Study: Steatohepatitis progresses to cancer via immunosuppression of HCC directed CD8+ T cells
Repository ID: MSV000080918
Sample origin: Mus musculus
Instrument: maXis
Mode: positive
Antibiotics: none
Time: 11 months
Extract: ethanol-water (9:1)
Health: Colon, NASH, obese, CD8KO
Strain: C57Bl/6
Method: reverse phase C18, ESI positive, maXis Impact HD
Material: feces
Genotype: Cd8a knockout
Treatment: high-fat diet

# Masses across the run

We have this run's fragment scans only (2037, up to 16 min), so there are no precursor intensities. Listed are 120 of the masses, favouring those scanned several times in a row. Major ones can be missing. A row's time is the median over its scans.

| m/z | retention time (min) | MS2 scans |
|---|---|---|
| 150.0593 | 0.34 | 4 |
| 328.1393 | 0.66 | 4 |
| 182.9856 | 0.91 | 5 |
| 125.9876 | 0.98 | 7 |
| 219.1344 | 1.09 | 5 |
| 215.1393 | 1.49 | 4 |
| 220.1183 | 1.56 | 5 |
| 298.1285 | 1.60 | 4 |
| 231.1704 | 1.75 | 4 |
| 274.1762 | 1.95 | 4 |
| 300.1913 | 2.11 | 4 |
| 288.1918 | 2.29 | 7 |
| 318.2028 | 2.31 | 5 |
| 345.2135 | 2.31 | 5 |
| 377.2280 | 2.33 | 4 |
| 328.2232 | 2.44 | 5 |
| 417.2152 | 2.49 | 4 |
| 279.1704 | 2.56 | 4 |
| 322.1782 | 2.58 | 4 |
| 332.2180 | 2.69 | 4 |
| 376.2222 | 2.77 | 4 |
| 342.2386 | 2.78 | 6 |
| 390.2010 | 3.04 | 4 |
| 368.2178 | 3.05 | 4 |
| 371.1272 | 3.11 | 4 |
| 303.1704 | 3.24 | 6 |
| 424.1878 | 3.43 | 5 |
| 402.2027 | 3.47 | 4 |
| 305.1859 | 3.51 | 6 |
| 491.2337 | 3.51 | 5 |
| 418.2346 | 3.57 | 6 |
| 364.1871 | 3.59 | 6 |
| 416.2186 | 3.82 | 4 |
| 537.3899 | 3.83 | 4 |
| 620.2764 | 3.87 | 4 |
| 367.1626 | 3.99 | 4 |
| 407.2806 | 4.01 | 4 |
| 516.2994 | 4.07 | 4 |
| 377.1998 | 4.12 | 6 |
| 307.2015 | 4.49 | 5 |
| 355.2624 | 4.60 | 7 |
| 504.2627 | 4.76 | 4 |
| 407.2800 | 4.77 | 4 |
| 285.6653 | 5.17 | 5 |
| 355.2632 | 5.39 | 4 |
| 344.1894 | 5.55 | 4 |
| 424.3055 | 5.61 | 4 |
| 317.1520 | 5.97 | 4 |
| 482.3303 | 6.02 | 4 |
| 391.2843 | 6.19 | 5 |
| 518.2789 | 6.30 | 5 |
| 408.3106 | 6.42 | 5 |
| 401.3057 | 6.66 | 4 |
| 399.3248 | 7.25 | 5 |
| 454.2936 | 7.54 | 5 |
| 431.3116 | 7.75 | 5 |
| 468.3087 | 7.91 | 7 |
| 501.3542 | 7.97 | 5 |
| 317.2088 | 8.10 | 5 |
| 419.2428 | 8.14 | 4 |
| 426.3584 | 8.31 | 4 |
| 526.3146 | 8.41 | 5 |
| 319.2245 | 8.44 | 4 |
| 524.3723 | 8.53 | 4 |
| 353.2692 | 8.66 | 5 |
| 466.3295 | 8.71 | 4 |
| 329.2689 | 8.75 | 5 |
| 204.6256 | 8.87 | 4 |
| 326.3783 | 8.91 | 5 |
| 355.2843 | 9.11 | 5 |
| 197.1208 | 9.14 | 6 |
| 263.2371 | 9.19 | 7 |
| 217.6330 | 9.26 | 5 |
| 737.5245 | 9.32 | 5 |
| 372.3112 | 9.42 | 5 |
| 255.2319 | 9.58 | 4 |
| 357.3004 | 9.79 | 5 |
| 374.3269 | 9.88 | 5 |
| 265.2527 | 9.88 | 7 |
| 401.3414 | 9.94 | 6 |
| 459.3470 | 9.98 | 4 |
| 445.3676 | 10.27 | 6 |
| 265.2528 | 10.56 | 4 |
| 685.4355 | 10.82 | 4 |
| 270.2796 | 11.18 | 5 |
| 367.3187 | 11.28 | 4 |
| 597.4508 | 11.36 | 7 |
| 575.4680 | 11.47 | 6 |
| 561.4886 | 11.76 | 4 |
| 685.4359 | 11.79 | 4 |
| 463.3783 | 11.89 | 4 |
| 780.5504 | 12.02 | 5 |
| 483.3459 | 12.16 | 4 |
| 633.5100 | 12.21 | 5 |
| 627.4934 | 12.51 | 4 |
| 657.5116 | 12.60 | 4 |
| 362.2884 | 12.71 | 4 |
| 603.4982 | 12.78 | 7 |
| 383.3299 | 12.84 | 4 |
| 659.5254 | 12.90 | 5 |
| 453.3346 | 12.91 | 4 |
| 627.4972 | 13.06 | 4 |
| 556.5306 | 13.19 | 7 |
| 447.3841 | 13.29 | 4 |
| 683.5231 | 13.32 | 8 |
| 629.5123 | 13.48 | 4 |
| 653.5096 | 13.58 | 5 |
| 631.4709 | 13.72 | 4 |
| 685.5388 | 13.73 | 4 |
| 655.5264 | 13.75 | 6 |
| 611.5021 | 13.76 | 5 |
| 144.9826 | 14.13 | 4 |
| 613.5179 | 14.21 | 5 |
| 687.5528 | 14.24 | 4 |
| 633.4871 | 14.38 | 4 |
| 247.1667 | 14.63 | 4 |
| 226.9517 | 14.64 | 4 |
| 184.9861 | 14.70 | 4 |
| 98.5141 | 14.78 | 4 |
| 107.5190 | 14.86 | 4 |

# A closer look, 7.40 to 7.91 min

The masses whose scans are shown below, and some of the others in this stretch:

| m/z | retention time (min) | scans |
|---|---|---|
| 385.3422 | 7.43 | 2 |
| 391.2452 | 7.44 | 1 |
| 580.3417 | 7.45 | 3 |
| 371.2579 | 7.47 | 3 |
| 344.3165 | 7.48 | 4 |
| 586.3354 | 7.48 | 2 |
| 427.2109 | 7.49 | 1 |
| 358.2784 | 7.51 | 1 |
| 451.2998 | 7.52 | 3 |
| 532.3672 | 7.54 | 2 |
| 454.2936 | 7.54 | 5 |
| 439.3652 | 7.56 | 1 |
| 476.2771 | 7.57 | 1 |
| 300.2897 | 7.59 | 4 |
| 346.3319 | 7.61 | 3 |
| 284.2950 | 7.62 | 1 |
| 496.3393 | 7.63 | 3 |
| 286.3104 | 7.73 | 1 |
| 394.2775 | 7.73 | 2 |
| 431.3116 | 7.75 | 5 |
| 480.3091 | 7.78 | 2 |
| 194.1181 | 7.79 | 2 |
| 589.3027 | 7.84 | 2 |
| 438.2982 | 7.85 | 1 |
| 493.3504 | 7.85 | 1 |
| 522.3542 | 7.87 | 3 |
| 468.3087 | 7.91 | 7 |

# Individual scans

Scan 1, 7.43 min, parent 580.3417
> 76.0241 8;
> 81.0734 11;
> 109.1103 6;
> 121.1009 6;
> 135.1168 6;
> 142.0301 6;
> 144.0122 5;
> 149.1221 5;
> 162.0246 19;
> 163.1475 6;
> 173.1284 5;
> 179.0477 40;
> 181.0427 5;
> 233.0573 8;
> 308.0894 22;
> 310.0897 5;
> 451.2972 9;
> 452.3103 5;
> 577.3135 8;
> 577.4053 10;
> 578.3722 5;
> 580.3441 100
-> Tentative composition C30H50N3O6S+. Estimated probability 0.65.
Possible structures for C30H49N3O6S [M+H]+ (probability): CC(C)=CCCC(C)=CCCC(C)=CCCC(C)=CCNC(CCC(=O)NC(CS)C(=O)NCC(=O)O)C(=O)O 0.38; CC(C)=CCCC(C)=CCCC(C)=CCCC(C)=CCSCC(NC(=O)CCC(N)C(=O)O)C(=O)NCC(=O)O 0.20; not listed 0.42
Fragment ions: 121.1009: C9H13+; 135.1168: C10H15+; 144.0122: C5H6NO2S+; 162.0246: C8H6N2S+•; 173.1284: C8H17N2O2+; 233.0573: C11H9N2O4+; 308.0894: C13H14N3O6+; 310.0897: C18H16NO2S+; 451.2972: C28H39N2O3+; 452.3103: C28H42N3S+; 580.3441: precursor

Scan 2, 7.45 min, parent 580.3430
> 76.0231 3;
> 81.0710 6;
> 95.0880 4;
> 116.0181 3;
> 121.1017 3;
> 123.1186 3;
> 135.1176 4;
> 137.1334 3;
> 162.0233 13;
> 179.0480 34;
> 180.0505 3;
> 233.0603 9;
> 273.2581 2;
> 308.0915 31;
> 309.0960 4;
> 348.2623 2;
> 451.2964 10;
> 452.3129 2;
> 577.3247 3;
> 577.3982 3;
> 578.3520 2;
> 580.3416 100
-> [M+H]+ of C30H49N3O6S; a weak lead is CC(C)=CCCC(C)=CCCC(C)=CCCC(C)=CCSCC(NC(=O)CCC(N)C(=O)O)C(=O)NCC(=O)O or something close to it. Estimated probability 0.63.
Fragment ions: 81.0710: C6H9+; 121.1017: C9H13+; 135.1176: C10H15+; 137.1334: C10H17+; 162.0233: C5H8NO3S+; 273.2581: C20H33+; 451.2964: C28H39N2O3+; 580.3416: precursor

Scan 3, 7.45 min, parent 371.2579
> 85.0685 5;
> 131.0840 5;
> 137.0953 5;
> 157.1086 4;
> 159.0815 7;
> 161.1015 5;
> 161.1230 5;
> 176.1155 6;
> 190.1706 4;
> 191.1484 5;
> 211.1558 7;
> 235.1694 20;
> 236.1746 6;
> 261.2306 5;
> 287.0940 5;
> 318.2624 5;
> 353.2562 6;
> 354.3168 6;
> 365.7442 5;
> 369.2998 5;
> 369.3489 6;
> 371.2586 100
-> Tentative composition C24H35O3+.

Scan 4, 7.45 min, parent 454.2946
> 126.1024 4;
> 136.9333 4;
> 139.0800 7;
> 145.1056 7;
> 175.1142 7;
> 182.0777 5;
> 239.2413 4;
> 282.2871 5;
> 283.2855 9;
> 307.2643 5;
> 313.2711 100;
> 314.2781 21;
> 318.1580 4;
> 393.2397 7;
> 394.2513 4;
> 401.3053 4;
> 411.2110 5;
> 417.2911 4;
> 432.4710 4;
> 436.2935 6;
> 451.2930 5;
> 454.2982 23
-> Ion formula C21H45NO7P+; adduct and structure open.

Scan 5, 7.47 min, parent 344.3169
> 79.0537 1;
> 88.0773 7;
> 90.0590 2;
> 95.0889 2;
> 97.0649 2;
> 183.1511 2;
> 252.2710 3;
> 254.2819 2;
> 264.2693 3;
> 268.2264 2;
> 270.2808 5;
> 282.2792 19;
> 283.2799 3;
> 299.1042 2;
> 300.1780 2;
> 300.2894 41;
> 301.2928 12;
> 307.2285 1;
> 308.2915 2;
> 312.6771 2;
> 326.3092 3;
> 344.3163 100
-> Ion formula C20H42NO3+; adduct and structure open. A better scan would help confirm this. Estimated probability 0.97.
Fragment ions: 252.2710: C17H34N+ loss of C3H8O3; 264.2693: C18H34N+; 270.2808: C17H36NO+ loss of C3H6O2; 282.2792: C18H36NO+ loss of C2H6O2; 300.2894: C18H38NO2+ loss of C2H4O

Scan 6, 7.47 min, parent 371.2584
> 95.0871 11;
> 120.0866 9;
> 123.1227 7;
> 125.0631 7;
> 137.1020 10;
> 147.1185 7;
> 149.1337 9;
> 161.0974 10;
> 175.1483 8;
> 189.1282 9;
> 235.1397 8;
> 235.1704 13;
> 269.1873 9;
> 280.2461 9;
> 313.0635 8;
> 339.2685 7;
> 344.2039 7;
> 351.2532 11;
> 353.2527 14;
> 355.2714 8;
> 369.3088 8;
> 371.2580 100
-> Tentative composition C24H35O3+.

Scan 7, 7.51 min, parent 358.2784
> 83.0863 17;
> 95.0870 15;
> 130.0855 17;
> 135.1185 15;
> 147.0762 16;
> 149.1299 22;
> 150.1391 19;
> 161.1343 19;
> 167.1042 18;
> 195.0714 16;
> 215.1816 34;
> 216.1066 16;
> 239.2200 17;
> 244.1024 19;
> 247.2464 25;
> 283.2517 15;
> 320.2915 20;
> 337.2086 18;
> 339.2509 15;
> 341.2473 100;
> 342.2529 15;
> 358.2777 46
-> Low-mass fragments fit 147.0762 C5H11N2O3+, 83.0863 C6H11+.

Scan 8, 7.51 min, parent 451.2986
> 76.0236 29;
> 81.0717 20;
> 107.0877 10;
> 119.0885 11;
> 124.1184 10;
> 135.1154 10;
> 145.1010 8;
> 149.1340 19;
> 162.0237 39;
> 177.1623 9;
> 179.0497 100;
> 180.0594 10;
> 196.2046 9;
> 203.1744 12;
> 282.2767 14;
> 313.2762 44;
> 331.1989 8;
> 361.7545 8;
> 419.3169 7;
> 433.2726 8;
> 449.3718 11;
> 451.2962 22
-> Tentative composition C25H43N2O3S+. A better scan would help confirm this. Estimated probability 0.68.
Fragment ions: 119.0885: C6H15S+; 145.1010: C11H13+; 149.1340: C11H17+; 162.0237: C5H8NO3S+; 313.2762: C19H37O3+; 451.2962: precursor

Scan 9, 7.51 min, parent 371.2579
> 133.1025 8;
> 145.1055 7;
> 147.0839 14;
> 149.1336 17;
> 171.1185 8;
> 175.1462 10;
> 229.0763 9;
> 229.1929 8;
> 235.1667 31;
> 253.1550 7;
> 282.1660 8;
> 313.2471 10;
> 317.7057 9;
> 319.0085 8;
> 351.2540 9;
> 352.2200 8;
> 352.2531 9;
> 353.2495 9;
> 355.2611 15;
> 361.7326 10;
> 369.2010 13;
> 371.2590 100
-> Tentative composition C24H35O3+.

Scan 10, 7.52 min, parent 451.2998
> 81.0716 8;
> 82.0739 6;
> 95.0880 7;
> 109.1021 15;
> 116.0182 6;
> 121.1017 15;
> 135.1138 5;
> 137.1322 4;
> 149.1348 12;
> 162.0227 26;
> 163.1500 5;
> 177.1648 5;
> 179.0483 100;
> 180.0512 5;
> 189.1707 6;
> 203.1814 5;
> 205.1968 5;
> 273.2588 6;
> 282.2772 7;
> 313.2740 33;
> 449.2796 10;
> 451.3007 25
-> Low-mass fragments fit 121.1017 C9H13+, 109.1021 C8H13+.

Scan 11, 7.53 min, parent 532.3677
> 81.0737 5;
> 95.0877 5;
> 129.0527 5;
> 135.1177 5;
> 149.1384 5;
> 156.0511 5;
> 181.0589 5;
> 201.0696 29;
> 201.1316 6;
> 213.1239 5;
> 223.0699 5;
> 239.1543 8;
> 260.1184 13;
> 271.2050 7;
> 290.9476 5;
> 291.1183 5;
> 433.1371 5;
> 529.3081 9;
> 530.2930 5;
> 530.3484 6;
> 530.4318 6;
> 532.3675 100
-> Low-mass fragments fit 135.1177 C10H15+.

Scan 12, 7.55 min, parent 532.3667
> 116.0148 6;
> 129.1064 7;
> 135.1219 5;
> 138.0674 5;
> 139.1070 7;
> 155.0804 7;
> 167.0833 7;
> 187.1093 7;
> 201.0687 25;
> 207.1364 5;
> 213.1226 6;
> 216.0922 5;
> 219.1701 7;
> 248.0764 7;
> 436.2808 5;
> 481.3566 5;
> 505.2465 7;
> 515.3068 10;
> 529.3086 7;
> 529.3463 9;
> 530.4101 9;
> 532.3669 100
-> No confident match or formula.

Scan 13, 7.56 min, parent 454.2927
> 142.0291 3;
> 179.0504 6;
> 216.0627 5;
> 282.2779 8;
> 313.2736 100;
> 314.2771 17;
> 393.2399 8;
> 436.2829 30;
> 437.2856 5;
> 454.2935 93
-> [M+H]+ of LPE 16:0, C21H44NO7P (rule-based lipid annotation).
Fragment ions: 313.2736: C19H37O3+; 393.2399: C19H38O6P+ loss of C2H7NO; 436.2829: C21H43NO6P+ loss of H2O; 454.2935: precursor

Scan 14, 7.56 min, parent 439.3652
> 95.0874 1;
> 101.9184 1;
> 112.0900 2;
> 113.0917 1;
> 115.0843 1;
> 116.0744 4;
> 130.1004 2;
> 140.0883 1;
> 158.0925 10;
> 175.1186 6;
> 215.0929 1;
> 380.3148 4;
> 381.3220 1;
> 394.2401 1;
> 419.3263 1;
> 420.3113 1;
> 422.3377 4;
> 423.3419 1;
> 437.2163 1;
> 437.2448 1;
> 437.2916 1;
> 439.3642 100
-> A weak lead: FA 18:1 amide of arginine, C24H46N4O3, [M+H]+. A better scan would help confirm this. Estimated probability 0.69.
Fragment ions: 158.0925: C6H12N3O2+; 380.3148: C21H40N4O2+•; 381.3220: C21H41N4O2+ loss of C3H6O; 422.3377: C24H44N3O3+ loss of NH3; 439.3642: precursor

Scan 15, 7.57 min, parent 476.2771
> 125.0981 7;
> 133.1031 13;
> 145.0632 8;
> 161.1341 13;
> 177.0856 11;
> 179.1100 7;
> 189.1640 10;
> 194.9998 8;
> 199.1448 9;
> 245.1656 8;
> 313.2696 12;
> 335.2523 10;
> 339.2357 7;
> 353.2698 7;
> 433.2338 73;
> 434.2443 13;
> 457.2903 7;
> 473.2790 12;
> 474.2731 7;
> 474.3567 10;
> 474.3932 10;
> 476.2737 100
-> Comes out with scan 13, and together they fit one molecule, C21H44NO7P, as [M+H]+ there and [M+Na]+ here. A weak lead: LPE 16:0, C21H44NO7P, [M+Na]+. A better scan would help confirm this. Estimated probability 0.69.
Fragment ions: 161.1341: C12H17+; 189.1640: C14H21+; 433.2338: C19H39NaO7P+ loss of C2H5N; 476.2737: precursor

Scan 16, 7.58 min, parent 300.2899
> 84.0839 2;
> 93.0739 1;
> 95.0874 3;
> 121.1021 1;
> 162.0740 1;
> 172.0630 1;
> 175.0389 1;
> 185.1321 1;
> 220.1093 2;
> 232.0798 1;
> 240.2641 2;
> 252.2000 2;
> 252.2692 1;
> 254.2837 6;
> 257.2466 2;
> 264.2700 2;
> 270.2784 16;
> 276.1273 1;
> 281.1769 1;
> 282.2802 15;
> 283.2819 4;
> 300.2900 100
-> Ion formula C18H38NO2+; adduct and structure open.

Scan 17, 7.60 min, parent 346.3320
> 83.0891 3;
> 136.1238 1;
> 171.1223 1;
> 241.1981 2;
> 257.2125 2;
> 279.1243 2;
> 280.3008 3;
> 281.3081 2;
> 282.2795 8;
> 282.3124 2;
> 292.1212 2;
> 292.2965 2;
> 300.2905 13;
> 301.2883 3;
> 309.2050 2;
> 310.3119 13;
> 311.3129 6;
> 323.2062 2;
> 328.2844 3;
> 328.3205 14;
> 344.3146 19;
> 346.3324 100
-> Tentative composition C20H44NO3+. A better scan would help confirm this.

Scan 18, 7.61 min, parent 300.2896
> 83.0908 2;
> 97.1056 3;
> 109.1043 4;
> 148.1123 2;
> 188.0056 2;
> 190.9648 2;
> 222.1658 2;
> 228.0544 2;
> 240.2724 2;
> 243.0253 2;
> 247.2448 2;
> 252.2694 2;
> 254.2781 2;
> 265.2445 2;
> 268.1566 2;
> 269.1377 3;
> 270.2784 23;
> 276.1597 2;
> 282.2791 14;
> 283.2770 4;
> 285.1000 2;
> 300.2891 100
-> C18H38NO2+; most likely C18H37NO2 as [M+H]+. No structure assigned.

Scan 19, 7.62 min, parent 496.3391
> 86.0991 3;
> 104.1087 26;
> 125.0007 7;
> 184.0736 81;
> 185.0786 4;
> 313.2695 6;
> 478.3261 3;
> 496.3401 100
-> LPC 16:0, C24H50NO7P, [M+H]+; lysophosphatidylcholine by its class-specific fragments. Branching and the place of the chain on the backbone are not determined.
Fragment ions: 125.0007: C2H6O4P+; 184.0736: C5H15NO4P+; 496.3401: precursor

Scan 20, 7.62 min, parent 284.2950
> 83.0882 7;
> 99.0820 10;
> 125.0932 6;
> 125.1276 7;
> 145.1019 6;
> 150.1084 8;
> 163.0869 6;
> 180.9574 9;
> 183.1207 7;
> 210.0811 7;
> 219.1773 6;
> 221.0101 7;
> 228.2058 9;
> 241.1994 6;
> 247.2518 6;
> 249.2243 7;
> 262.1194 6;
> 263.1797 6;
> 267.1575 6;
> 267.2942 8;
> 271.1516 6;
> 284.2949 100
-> Tentative composition C18H38NO+.

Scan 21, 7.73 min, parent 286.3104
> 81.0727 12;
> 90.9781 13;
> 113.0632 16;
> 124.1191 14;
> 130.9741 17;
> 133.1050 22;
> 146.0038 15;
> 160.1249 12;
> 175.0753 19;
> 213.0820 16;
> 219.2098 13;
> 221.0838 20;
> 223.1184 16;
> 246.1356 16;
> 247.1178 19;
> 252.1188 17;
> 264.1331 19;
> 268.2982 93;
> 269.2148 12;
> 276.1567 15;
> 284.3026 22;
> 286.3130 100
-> Tentative composition C18H40NO+. Much of the strong signal is not assigned to this ion.

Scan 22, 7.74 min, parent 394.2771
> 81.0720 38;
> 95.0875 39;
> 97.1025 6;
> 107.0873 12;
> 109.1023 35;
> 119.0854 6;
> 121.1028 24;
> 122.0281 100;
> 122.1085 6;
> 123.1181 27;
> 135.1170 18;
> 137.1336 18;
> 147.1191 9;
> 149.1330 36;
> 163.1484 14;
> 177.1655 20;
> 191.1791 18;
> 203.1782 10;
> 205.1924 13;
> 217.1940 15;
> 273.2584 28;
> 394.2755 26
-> [M+H]+ of C23H39NO2S; best candidate, uncertain: S-geranylgeranyl-cysteine, CC(C)=CCCC(C)=CCCC(C)=CCCC(C)=CCSCC(N)C(=O)O. Estimated probability 0.56. Class: Prenol lipids.
Possible structures for C23H39NO2S [M+H]+ (probability): S-geranylgeranyl-cysteine, CC(C)=CCCC(C)=CCCC(C)=CCCC(C)=CCSCC(N)C(=O)O 0.56; CC(C)=CCCC(C)=CCC(C=C(C)CCC=C(C)C)SCC(N)C(=O)O 0.06; CC(C)=CCCC(C)=CCCC(C)=CCCC(C)=CCNC(CS)C(=O)O 0.05; CC(C)=CCCC(C)=CCCC(C)=CCCC(C)=CCOC(=O)C(N)CS 0.03; not listed 0.30
Fragment ions: 97.1025: C7H13+; 109.1023: C8H13+; 119.0854: C9H11+; 122.0281: C3H8NO2S+; 123.1181: C9H15+; 135.1170: C10H15+; 137.1336: C10H17+; 149.1330: C11H17+; 163.1484: C12H19+; 177.1655: C13H21+; 273.2584: C20H33+; 394.2755: precursor

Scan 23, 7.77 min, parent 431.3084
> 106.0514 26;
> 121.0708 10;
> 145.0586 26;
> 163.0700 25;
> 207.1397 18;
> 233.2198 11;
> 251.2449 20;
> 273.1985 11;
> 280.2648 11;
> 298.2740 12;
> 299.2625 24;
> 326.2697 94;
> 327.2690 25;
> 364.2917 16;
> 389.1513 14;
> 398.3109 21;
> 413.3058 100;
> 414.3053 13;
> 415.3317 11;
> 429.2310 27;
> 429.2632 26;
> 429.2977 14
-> Precursor loses C6H12O6 to 251.2449.

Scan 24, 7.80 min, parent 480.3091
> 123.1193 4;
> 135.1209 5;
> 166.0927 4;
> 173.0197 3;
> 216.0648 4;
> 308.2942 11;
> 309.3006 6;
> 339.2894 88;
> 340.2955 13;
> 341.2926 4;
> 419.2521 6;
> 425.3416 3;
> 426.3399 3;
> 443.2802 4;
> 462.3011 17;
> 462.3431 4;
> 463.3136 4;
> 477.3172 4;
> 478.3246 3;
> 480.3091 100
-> Level 3: LPE 18:1 | C23H46NO7P | [M+H]+.
Fragment ions: 216.0648: C5H15NO6P+; 339.2894: C21H39O3+; 462.3011: C23H45NO6P+ loss of H2O; 480.3091: precursor

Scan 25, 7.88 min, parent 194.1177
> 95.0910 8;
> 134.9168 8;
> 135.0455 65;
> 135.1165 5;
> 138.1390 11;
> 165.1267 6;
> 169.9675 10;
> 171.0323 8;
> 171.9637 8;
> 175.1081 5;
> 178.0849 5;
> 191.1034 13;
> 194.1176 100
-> Tentative composition C11H16NO2+.

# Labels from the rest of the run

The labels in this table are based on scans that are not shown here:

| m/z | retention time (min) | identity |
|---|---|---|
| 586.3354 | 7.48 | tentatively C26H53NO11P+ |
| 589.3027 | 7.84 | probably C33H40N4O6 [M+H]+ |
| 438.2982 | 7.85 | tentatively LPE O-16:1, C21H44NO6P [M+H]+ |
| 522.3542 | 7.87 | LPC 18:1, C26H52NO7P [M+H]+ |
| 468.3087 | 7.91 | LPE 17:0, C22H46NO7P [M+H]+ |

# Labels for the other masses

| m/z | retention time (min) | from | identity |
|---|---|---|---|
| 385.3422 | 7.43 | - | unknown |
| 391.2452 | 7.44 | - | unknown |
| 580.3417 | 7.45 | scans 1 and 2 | tentatively CC(C)=CCCC(C)=CCCC(C)=CCCC(C)=CCSCC(NC(=O)CCC(N)C(=O)O)C(=O)NCC(=O)O or an isomer, C30H49N3O6S [M+H]+ |
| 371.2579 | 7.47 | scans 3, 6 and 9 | tentatively C24H35O3+ |
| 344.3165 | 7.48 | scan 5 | probably C20H42NO3+ |
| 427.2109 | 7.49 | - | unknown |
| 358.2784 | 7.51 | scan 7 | unknown |
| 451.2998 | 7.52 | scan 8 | tentatively C25H43N2O3S+ |
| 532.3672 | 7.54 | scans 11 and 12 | unknown |
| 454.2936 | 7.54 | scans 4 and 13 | LPE 16:0, C21H44NO7P [M+H]+ |
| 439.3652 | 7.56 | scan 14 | tentatively FA 18:1 amide of arginine, C24H46N4O3 [M+H]+ |
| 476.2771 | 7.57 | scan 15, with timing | probably [M+Na]+ of the molecule that gives 454.2936 (LPE 16:0) |
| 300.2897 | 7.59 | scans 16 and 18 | probably C18H37NO2 [M+H]+ |
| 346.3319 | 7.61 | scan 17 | tentatively C20H44NO3+ |
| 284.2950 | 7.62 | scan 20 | tentatively C18H38NO+ |
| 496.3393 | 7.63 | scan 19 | LPC 16:0, C24H50NO7P [M+H]+ |
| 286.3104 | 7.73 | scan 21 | tentatively C18H40NO+ (the spectrum may be mixed) |
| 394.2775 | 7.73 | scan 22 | tentatively S-geranylgeranyl-cysteine, C23H39NO2S [M+H]+ |
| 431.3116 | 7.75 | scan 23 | unknown |
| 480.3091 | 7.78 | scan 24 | LPE 18:1, C23H46NO7P [M+H]+ |
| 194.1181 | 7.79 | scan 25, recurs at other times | tentatively C11H16NO2+ (perhaps background, or a peak's tail) |
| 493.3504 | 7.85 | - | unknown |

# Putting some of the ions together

- At 7.54 min, 2 masses probably come from one molecule, LPE 16:0 (C21H44NO7P): 454.2936 [M+H]+ and 476.2771 [M+Na]+.